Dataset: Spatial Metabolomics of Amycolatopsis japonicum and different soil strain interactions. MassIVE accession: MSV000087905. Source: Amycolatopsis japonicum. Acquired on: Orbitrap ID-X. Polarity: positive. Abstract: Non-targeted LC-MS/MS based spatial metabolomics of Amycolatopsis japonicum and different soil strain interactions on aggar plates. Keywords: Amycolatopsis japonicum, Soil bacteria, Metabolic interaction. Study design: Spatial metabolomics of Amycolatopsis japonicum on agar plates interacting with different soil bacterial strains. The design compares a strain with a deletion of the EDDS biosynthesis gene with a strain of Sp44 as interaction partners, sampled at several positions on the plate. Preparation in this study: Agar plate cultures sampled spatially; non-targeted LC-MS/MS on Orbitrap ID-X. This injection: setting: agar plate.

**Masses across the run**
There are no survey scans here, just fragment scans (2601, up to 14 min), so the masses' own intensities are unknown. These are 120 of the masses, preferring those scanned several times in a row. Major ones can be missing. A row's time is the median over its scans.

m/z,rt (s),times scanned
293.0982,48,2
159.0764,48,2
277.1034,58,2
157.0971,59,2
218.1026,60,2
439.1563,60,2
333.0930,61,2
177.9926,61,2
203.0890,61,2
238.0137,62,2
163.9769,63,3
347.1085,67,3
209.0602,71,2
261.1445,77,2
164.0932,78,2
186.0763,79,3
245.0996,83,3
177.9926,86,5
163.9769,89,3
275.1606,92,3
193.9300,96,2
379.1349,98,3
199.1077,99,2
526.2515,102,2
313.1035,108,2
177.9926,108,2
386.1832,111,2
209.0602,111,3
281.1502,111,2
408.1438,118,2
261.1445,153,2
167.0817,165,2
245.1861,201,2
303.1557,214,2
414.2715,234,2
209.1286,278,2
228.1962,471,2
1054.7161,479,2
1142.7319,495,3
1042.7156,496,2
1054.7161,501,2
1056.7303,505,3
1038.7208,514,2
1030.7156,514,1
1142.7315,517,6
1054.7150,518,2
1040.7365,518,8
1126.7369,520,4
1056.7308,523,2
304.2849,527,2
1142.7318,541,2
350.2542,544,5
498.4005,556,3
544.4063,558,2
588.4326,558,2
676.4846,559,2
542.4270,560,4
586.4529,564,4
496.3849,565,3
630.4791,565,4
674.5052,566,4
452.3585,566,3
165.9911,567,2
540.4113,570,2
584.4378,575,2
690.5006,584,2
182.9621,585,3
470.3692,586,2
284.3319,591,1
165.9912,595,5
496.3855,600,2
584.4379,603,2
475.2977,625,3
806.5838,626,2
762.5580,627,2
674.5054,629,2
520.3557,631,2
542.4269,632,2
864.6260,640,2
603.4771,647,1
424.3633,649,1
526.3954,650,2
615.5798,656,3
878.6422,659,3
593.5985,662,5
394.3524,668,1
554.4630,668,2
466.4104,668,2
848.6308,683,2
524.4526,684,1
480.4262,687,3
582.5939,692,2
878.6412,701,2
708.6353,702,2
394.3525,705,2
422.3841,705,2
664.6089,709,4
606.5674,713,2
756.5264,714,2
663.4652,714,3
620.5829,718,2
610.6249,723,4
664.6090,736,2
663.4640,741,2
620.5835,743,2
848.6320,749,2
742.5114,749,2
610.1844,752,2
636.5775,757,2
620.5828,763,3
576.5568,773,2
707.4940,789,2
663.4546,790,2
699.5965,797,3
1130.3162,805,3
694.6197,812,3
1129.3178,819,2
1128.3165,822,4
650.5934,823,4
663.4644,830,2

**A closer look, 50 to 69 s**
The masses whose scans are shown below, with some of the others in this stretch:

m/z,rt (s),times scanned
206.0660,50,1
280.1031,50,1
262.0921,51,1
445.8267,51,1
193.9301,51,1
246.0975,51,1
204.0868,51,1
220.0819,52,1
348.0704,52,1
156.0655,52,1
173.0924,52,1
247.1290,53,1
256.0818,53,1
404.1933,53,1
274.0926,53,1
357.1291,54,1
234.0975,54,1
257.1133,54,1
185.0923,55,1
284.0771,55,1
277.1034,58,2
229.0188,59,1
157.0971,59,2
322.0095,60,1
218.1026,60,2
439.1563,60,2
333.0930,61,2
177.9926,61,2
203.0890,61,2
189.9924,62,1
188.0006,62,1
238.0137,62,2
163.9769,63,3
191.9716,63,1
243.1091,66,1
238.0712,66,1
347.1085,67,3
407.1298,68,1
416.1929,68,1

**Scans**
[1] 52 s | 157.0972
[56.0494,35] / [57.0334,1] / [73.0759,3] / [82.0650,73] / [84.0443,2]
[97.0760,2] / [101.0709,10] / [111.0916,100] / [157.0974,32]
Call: Likely formula C7H12N2O2 ([M+H]+, ion C7H13N2O2+). Estimated probability 0.99.
Peaks: 157.0974 C7H13N2O2+ precursor; 111.0916 C6H11N2+; 101.0709 C4H9N2O+; 82.0650 C5H8N+; 56.0494 C3H6N+
Structure candidates for C7H12N2O2 [M+H]+, most likely first: 2-ethyl-1,4,5,6-tetrahydropyrimidine-6-carboxylic acid, CCC1=NCCC(C(=O)O)N1 0.15; 3,8-diazabicyclo[3.2.1]octane-2-carboxylic acid, O=C(O)C1NCC2CCC1N2 0.05; none of these 0.80

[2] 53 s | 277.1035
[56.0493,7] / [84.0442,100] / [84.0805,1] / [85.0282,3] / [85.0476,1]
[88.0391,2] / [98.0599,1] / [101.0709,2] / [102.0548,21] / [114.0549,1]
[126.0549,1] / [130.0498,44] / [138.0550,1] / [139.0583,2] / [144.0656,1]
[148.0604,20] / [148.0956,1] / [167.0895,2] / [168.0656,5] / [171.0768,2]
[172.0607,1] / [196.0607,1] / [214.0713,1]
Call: Likely .gamma.-Glutamyl-L-glutamic Acid, NC(CCC(=O)NC(CCC(=O)O)C(=O)O)C(=O)O (C10H16N2O7, [M+H]+). Estimated probability 0.82. Class: Carboxylic acids and derivatives.
Peaks: 168.0656 C8H10NO3+; 148.0604 C5H10NO4+; 130.0498 C5H8NO3+; 102.0548 C4H8NO2+; 84.0442 C4H6NO+; 56.0493 C3H6N+
Structure candidates for C10H16N2O7 [M+H]+, most likely first: .gamma.-Glutamyl-L-glutamic Acid, NC(CCC(=O)NC(CCC(=O)O)C(=O)O)C(=O)O 0.82; Glu-glu, NC(CCC(=O)O)C(=O)NC(CCC(=O)O)C(=O)O 0.05; none of these 0.13

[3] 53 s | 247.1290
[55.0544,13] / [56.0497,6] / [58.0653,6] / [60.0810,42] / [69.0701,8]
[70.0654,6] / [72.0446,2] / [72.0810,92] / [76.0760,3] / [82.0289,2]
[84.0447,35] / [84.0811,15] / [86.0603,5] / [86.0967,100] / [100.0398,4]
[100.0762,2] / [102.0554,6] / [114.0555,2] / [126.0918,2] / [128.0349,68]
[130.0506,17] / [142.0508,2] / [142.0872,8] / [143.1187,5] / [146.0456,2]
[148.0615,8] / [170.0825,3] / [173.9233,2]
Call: Likely formula C10H18N2O5 ([M+H]+, ion C10H19N2O5+). Estimated probability 0.94.
Peaks: 130.0506 C5H8NO3+; 128.0349 C5H6NO3+; 102.0554 C4H8NO2+; 86.0967 C5H12N+; 86.0603 C4H8NO+; 84.0811 C5H10N+; 84.0447 C4H6NO+; 72.0810 C4H10N+; 70.0654 C4H8N+; 69.0701 C5H9+; 60.0810 C3H10N+; 58.0653 C3H8N+; 56.0497 C3H6N+; 55.0544 C4H7+
Structure candidates for C10H18N2O5 [M+H]+, most likely first: gamma-glutamylvaline, CC(C)C(NC(=O)CCC(N)C(=O)O)C(=O)O 0.07; Val-Glu, CC(C)C(N)C(=O)NC(CCC(=O)O)C(=O)O 0.04; none of these 0.89

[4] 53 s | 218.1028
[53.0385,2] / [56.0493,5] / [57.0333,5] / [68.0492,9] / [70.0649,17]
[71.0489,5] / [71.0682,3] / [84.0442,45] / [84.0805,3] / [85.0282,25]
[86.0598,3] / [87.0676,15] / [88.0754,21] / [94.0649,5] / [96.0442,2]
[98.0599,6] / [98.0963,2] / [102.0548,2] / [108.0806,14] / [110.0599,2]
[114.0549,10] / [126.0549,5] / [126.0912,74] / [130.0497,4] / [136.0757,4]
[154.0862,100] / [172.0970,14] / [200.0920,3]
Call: Likely formula C9H15NO5 ([M+H]+, ion C9H16NO5+). Estimated probability 0.94. Class: Carboxylic acids and derivatives.
Peaks: 172.0970 C8H14NO3+; 154.0862 C8H12NO2+; 136.0757 C8H10NO+; 126.0912 C7H12NO+; 126.0549 C6H8NO2+; 114.0549 C5H8NO2+; 108.0806 C7H10N+; 98.0599 C5H8NO+; 94.0649 C6H8N+; 88.0754 C4H10NO+; 85.0282 C4H5O2+; 84.0442 C4H6NO+; 71.0489 C4H7O+; 70.0649 C4H8N+; 68.0492 C4H6N+; 57.0333 C3H5O+; 56.0493 C3H6N+
Structure candidates for C9H15NO5 [M+H]+, most likely first: CC(=O)C(C)NC(CCC(=O)O)C(=O)O (in silico) 0.18; none of these 0.82

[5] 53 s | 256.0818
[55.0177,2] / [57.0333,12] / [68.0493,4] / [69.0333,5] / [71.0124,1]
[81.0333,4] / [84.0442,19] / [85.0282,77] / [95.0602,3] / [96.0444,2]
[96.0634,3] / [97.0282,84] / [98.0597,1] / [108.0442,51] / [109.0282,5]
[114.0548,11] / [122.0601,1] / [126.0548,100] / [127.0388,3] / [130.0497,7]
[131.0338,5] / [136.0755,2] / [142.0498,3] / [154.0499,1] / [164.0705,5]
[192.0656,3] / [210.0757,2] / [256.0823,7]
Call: Ion formula C11H14NO6+; adduct and structure open. Estimated probability 0.99.
Peaks: 256.0823 C11H14NO6+ precursor; 164.0705 C9H10NO2+; 131.0338 C5H7O4+; 130.0497 C5H8NO3+; 126.0548 C6H8NO2+; 114.0548 C5H8NO2+; 109.0282 C6H5O2+; 108.0442 C6H6NO+; 97.0282 C5H5O2+; 85.0282 C4H5O2+; 84.0442 C4H6NO+; 81.0333 C5H5O+; 69.0333 C4H5O+; 57.0333 C3H5O+

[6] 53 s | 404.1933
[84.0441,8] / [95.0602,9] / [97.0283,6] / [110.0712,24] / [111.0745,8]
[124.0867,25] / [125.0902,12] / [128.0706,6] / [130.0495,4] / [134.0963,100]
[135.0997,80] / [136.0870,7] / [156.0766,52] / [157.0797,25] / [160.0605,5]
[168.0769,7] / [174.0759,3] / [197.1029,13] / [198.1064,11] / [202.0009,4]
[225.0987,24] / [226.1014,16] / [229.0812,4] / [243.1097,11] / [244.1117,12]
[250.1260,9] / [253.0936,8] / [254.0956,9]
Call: Tentatively CNC(Cc1ccccc1)C(=O)NC(CNC(Cc1c[nH]cn1)C(=O)O)C(=O)O or a related isomer (C19H25N5O5, [M+H]+). Estimated probability 0.68.
Peaks: 253.0936 C10H13N4O4+; 243.1097 C11H17NO5+•; 225.0987 C9H13N4O3+; 197.1029 C8H13N4O2+; 168.0769 C7H10N3O2+; 160.0605 C6H10NO4+; 156.0766 C6H10N3O2+; 136.0870 C7H10N3+; 134.0963 C9H12N+; 130.0495 C5H8NO3+; 128.0706 C6H10NO2+; 124.0867 C6H10N3+; 110.0712 C5H8N3+; 97.0283 C5H5O2+; 95.0602 C5H7N2+; 84.0441 C4H6NO+

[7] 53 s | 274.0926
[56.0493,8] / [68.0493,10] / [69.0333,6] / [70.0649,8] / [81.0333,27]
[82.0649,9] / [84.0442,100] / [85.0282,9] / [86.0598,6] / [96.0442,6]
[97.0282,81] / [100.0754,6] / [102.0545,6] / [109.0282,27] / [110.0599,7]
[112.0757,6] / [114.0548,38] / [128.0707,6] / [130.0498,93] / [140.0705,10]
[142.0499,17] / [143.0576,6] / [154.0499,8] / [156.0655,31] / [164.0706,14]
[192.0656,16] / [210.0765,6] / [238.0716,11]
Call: Ion formula C11H16NO7+; adduct and structure open. Estimated probability 0.96.
Peaks: 238.0716 C11H12NO5+; 210.0765 C10H12NO4+; 192.0656 C10H10NO3+; 164.0706 C9H10NO2+; 156.0655 C7H10NO3+; 154.0499 C7H8NO3+; 142.0499 C6H8NO3+; 140.0705 C7H10NO2+; 130.0498 C5H8NO3+; 128.0707 C6H10NO2+; 114.0548 C5H8NO2+; 112.0757 C6H10NO+; 110.0599 C6H8NO+; 109.0282 C6H5O2+; 102.0545 C4H8NO2+; 100.0754 C5H10NO+; 97.0282 C5H5O2+; 96.0442 C5H6NO+; 86.0598 C4H8NO+; 85.0282 C4H5O2+; 84.0442 C4H6NO+; 82.0649 C5H8N+; 81.0333 C5H5O+; 70.0649 C4H8N+; 69.0333 C4H5O+; 68.0493 C4H6N+; 56.0493 C3H6N+
Structure candidates for C11H17NO8 [M+H-H2O]+, most likely first: O=C(O)C1CCC(=O)N1CC1(O)OCC(O)C(O)C1O 0.08; N-Fructosyl pyroglutamate, O=C(O)C1CCC(=O)N1CC1(O)OC(CO)C(O)C1O 0.04; none of these 0.88

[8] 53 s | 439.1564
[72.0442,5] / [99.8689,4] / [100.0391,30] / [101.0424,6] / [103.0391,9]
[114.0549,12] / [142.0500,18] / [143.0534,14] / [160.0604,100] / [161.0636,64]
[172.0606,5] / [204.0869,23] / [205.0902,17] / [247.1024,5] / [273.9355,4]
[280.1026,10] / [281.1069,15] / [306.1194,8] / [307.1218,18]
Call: Likely formula C16H26N2O12 ([M+H]+, ion C16H27N2O12+). Estimated probability 0.91.
Peaks: 280.1026 C10H18NO8+; 204.0869 C8H14NO5+; 172.0606 C7H10NO4+; 160.0604 C6H10NO4+; 142.0500 C6H8NO3+; 114.0549 C5H8NO2+; 103.0391 C4H7O3+; 100.0391 C4H6NO2+; 72.0442 C3H6NO+

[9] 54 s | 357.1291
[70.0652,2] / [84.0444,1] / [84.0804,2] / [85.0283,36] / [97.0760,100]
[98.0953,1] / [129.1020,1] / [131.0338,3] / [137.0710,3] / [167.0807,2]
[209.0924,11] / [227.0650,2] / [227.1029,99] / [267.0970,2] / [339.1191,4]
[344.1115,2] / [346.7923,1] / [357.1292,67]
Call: Candidate ion formulas, none certain: C15H21N2O8+, score 0.75. If right, neutral C15H20N2O8, [M+H]+. Under C15H21N2O8+: fragments: 339.1191 C15H19N2O7+, 227.1029 C10H15N2O4+, 209.0924 C10H13N2O3+, 97.0760 C5H9N2+, 85.0283 C4H5O2+. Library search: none.

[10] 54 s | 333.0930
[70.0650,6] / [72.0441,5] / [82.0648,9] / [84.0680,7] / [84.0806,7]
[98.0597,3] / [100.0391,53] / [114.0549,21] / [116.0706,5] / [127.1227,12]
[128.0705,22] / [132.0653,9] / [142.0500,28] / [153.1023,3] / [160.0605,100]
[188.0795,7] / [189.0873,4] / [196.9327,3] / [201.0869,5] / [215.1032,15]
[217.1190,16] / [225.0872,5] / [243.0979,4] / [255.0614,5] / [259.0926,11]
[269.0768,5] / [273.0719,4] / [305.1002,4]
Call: Likely formula C12H16N2O9 ([M+H]+, ion C12H17N2O9+). Estimated probability 0.78.
Peaks: 273.0719 C10H13N2O7+; 269.0768 C11H13N2O6+; 259.0926 C10H15N2O6+; 255.0614 C10H11N2O6+; 225.0872 C10H13N2O4+; 217.1190 C9H17N2O4+; 215.1032 C9H15N2O4+; 201.0869 C8H13N2O4+; 160.0605 C6H10NO4+; 142.0500 C6H8NO3+; 132.0653 C5H10NO3+; 128.0705 C6H10NO2+; 116.0706 C5H10NO2+; 114.0549 C5H8NO2+; 100.0391 C4H6NO2+; 84.0806 C5H10N+; 82.0648 C5H8N+; 72.0441 C3H6NO+; 70.0650 C4H8N+
Structure candidates for C12H16N2O9 [M+H]+, most likely first: O=C(O)CC(C(=O)O)N1CCN(C(CC(=O)O)C(=O)O)C(=O)C1 (in silico) 0.20; none of these 0.80

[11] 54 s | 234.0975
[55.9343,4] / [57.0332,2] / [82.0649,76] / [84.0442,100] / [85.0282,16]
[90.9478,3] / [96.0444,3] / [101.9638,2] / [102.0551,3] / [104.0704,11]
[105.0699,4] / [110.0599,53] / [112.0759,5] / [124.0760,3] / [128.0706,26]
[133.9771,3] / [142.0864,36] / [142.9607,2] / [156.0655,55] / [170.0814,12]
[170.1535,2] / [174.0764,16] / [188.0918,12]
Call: Likely formula C9H15NO6 ([M+H]+, ion C9H16NO6+). Estimated probability 1.00. Class: Carboxylic acids and derivatives.
Peaks: 188.0918 C8H14NO4+; 174.0764 C7H12NO4+; 170.0814 C8H12NO3+; 156.0655 C7H10NO3+; 142.0864 C7H12NO2+; 128.0706 C6H10NO2+; 112.0759 C6H10NO+; 110.0599 C6H8NO+; 105.0699 C8H9+; 104.0704 C4H10NO2+; 85.0282 C4H5O2+; 84.0442 C4H6NO+; 82.0649 C5H8N+
Structure candidates for C9H15NO6 [M+H]+, most likely first: COC(=O)C(C)NC(CCC(=O)O)C(=O)O (in silico) 0.15; none of these 0.85

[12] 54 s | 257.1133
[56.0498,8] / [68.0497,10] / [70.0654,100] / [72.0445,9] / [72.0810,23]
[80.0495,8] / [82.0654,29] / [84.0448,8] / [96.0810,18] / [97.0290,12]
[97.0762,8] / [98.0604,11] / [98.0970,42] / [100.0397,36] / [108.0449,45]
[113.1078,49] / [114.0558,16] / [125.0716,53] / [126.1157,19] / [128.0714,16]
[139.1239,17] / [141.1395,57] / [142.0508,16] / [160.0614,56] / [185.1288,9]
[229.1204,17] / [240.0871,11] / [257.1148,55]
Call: Mass differences fit NH3 to 240.0871, C5H8O4 to 125.0716. Fragments with one fitting formula: 160.0614 C7H6N5+, 97.0762 C5H9N2+, 96.0810 C6H10N+, 84.0448 C4H6NO+, 82.0654 C5H8N+, 80.0495 C5H6N+, 72.0810 C4H10N+, 72.0445 C3H6NO+, 70.0654 C4H8N+, 68.0497 C4H6N+, 56.0498 C3H6N+. Possible markers: 70.0654 (proline immonium). No formula scored well. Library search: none.

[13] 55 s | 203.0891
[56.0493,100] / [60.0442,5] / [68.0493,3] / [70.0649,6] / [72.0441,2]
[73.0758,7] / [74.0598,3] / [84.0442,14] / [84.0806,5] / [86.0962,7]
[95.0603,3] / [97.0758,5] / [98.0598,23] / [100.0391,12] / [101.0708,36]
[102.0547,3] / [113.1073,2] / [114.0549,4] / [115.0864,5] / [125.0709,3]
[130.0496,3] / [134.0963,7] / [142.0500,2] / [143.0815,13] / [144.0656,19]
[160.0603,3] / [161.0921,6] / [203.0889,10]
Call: Fragments with one fitting formula: 161.0921 C6H13N2O3+, 144.0656 C6H10NO3+, 143.0815 C6H11N2O2+, 101.0708 C4H9N2O+, 98.0598 C5H8NO+, 97.0758 C5H9N2+, 84.0442 C4H6NO+, 73.0758 C3H9N2+, 70.0649 C4H8N+, 60.0442 C2H6NO+, 56.0493 C3H6N+. No formula scored well. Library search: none.

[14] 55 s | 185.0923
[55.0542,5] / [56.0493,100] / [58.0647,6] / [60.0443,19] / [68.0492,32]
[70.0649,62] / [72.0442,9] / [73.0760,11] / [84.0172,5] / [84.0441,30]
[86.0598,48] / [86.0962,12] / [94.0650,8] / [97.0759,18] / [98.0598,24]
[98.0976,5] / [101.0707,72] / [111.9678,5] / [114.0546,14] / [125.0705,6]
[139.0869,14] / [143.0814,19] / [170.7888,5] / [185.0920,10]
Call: Ion formula C8H13N2O3+; adduct and structure open. Estimated probability 1.00.
Peaks: 185.0920 C8H13N2O3+ precursor; 143.0814 C6H11N2O2+; 139.0869 C7H11N2O+; 125.0705 C6H9N2O+; 114.0546 C5H8NO2+; 101.0707 C4H9N2O+; 98.0598 C5H8NO+; 97.0759 C5H9N2+; 94.0650 C6H8N+; 86.0962 C5H12N+; 86.0598 C4H8NO+; 84.0441 C4H6NO+; 73.0760 C3H9N2+; 72.0442 C3H6NO+; 70.0649 C4H8N+; 68.0492 C4H6N+; 60.0443 C2H6NO+; 58.0647 C3H8N+; 56.0493 C3H6N+; 55.0542 C4H7+

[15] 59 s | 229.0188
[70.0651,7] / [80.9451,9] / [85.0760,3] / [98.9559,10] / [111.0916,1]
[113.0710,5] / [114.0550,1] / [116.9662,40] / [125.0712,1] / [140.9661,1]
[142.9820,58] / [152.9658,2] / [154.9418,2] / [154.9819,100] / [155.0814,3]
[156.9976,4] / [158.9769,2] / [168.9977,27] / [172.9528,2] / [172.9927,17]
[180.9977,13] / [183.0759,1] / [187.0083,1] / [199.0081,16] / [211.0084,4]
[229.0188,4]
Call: Mass differences fit CH2O to 199.0081, C2H4O2 to 168.9977. No formula scored well. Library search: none.

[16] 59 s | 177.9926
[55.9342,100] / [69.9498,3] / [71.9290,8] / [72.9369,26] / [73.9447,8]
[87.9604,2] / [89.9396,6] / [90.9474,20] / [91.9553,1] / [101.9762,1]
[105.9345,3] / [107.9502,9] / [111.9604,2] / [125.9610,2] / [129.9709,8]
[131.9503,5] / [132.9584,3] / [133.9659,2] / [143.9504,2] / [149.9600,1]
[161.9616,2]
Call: Likely inorganic or metal-containing ion. Estimated probability 0.80.

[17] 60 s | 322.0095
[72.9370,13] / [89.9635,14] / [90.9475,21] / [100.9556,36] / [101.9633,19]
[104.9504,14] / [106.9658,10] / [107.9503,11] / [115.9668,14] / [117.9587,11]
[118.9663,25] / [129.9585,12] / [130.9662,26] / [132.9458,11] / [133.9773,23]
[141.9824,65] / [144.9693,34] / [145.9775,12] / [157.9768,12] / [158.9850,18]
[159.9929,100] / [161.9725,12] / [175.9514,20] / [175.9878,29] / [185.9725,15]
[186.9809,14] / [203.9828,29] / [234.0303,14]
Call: Likely inorganic or metal-containing ion. Estimated probability 0.80.

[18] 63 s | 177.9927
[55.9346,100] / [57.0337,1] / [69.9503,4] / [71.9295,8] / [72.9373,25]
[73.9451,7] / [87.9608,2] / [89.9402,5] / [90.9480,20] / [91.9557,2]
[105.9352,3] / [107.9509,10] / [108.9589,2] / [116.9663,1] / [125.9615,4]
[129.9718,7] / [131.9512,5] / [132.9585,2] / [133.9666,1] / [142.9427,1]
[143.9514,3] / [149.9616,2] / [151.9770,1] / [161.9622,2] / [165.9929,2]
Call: Likely inorganic or metal-containing ion. Estimated probability 0.80.

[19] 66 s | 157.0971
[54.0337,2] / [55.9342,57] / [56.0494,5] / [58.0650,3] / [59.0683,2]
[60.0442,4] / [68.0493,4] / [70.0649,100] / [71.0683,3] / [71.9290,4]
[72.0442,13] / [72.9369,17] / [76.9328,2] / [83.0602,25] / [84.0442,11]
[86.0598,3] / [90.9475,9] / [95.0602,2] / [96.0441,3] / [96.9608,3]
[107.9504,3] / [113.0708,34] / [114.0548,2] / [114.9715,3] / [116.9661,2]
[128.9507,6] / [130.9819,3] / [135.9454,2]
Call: Likely formula C7H12N2O2 ([M+H]+, ion C7H13N2O2+). Estimated probability 0.75.
Peaks: 113.0708 C5H9N2O+; 84.0442 C4H6NO+; 83.0602 C4H7N2+; 72.0442 C3H6NO+; 70.0649 C4H8N+; 56.0494 C3H6N+

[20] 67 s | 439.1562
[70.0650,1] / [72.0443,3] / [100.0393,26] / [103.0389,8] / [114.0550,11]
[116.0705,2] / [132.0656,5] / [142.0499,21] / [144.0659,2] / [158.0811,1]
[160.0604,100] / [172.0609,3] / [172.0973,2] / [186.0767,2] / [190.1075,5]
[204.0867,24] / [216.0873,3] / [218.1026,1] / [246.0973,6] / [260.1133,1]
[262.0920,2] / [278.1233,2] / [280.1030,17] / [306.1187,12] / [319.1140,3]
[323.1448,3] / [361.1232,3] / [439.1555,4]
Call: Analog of EDDS (O=C(O)CC(NCCNC(CC(=O)O)C(=O)O)C(=O)O); mass difference +146.0579, +C6H10O4. So [M+H]+ of C16H26N2O12. The scaffold is a hypothesis.
Peaks: 439.1555 C16H27N2O12+ precursor; 361.1232 C14H21N2O9+; 323.1448 C12H23N2O8+; 306.1187 C12H20NO8+; 280.1030 C10H18NO8+; 278.1233 C11H20NO7+; 260.1133 C11H18NO6+; 246.0973 C10H16NO6+; 218.1026 C9H16NO5+; 160.0604 C6H10NO4+; 142.0499 C6H8NO3+; 132.0656 C5H10NO3+; 114.0550 C5H8NO2+; 100.0393 C4H6NO2+; 72.0443 C3H6NO+; 70.0650 C4H8N+

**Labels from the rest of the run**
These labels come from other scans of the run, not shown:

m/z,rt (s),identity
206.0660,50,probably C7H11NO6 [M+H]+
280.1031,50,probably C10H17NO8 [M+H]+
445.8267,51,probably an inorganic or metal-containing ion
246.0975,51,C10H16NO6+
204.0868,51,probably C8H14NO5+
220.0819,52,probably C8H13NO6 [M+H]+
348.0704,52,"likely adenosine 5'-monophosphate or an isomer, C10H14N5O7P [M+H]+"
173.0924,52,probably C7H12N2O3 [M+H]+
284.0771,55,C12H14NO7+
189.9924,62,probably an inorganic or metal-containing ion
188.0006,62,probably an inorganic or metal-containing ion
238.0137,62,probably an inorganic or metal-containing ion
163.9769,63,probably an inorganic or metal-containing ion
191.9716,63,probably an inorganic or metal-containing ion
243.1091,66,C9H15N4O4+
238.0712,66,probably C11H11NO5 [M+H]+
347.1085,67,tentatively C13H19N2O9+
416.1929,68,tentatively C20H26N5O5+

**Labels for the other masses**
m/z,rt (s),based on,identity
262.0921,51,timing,probably [M+H-H2O]+ of the molecule that gives 280.1031 (C10H17NO8)
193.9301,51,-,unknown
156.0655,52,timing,probably [M+H-NH3]+ of the molecule that gives 173.0924 (C7H12N2O3)
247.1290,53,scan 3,probably C10H18N2O5 [M+H]+
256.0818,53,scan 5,C11H14NO6+
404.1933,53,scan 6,"tentatively CNC(Cc1ccccc1)C(=O)NC(CNC(Cc1c[nH]cn1)C(=O)O)C(=O)O or an isomer, C19H25N5O5 [M+H]+"
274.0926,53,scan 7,C11H16NO7+
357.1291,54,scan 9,unknown
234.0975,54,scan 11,probably C9H15NO6 [M+H]+
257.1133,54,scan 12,unknown
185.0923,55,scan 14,C8H13N2O3+
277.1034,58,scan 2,"likely .gamma.-Glutamyl-L-glutamic Acid, C10H16N2O7 [M+H]+"
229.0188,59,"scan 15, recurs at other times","unknown (perhaps background, or a peak's tail)"
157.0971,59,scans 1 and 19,probably C7H12N2O2 [M+H]+
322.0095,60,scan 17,probably an inorganic or metal-containing ion
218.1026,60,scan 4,probably C9H15NO5 [M+H]+
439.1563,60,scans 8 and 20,probably C16H26N2O12 [M+H]+
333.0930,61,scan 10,probably C12H16N2O9 [M+H]+
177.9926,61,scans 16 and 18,probably an inorganic or metal-containing ion
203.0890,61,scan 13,unknown
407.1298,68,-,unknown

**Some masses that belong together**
- At 50 s, 2 masses probably come from one molecule, C10H17NO8: 280.1031 [M+H]+ and 262.0921 [M+H-H2O]+.
- At 52 s, 2 masses probably come from one molecule, C7H12N2O3: 173.0924 [M+H]+ and 156.0655 [M+H-NH3]+.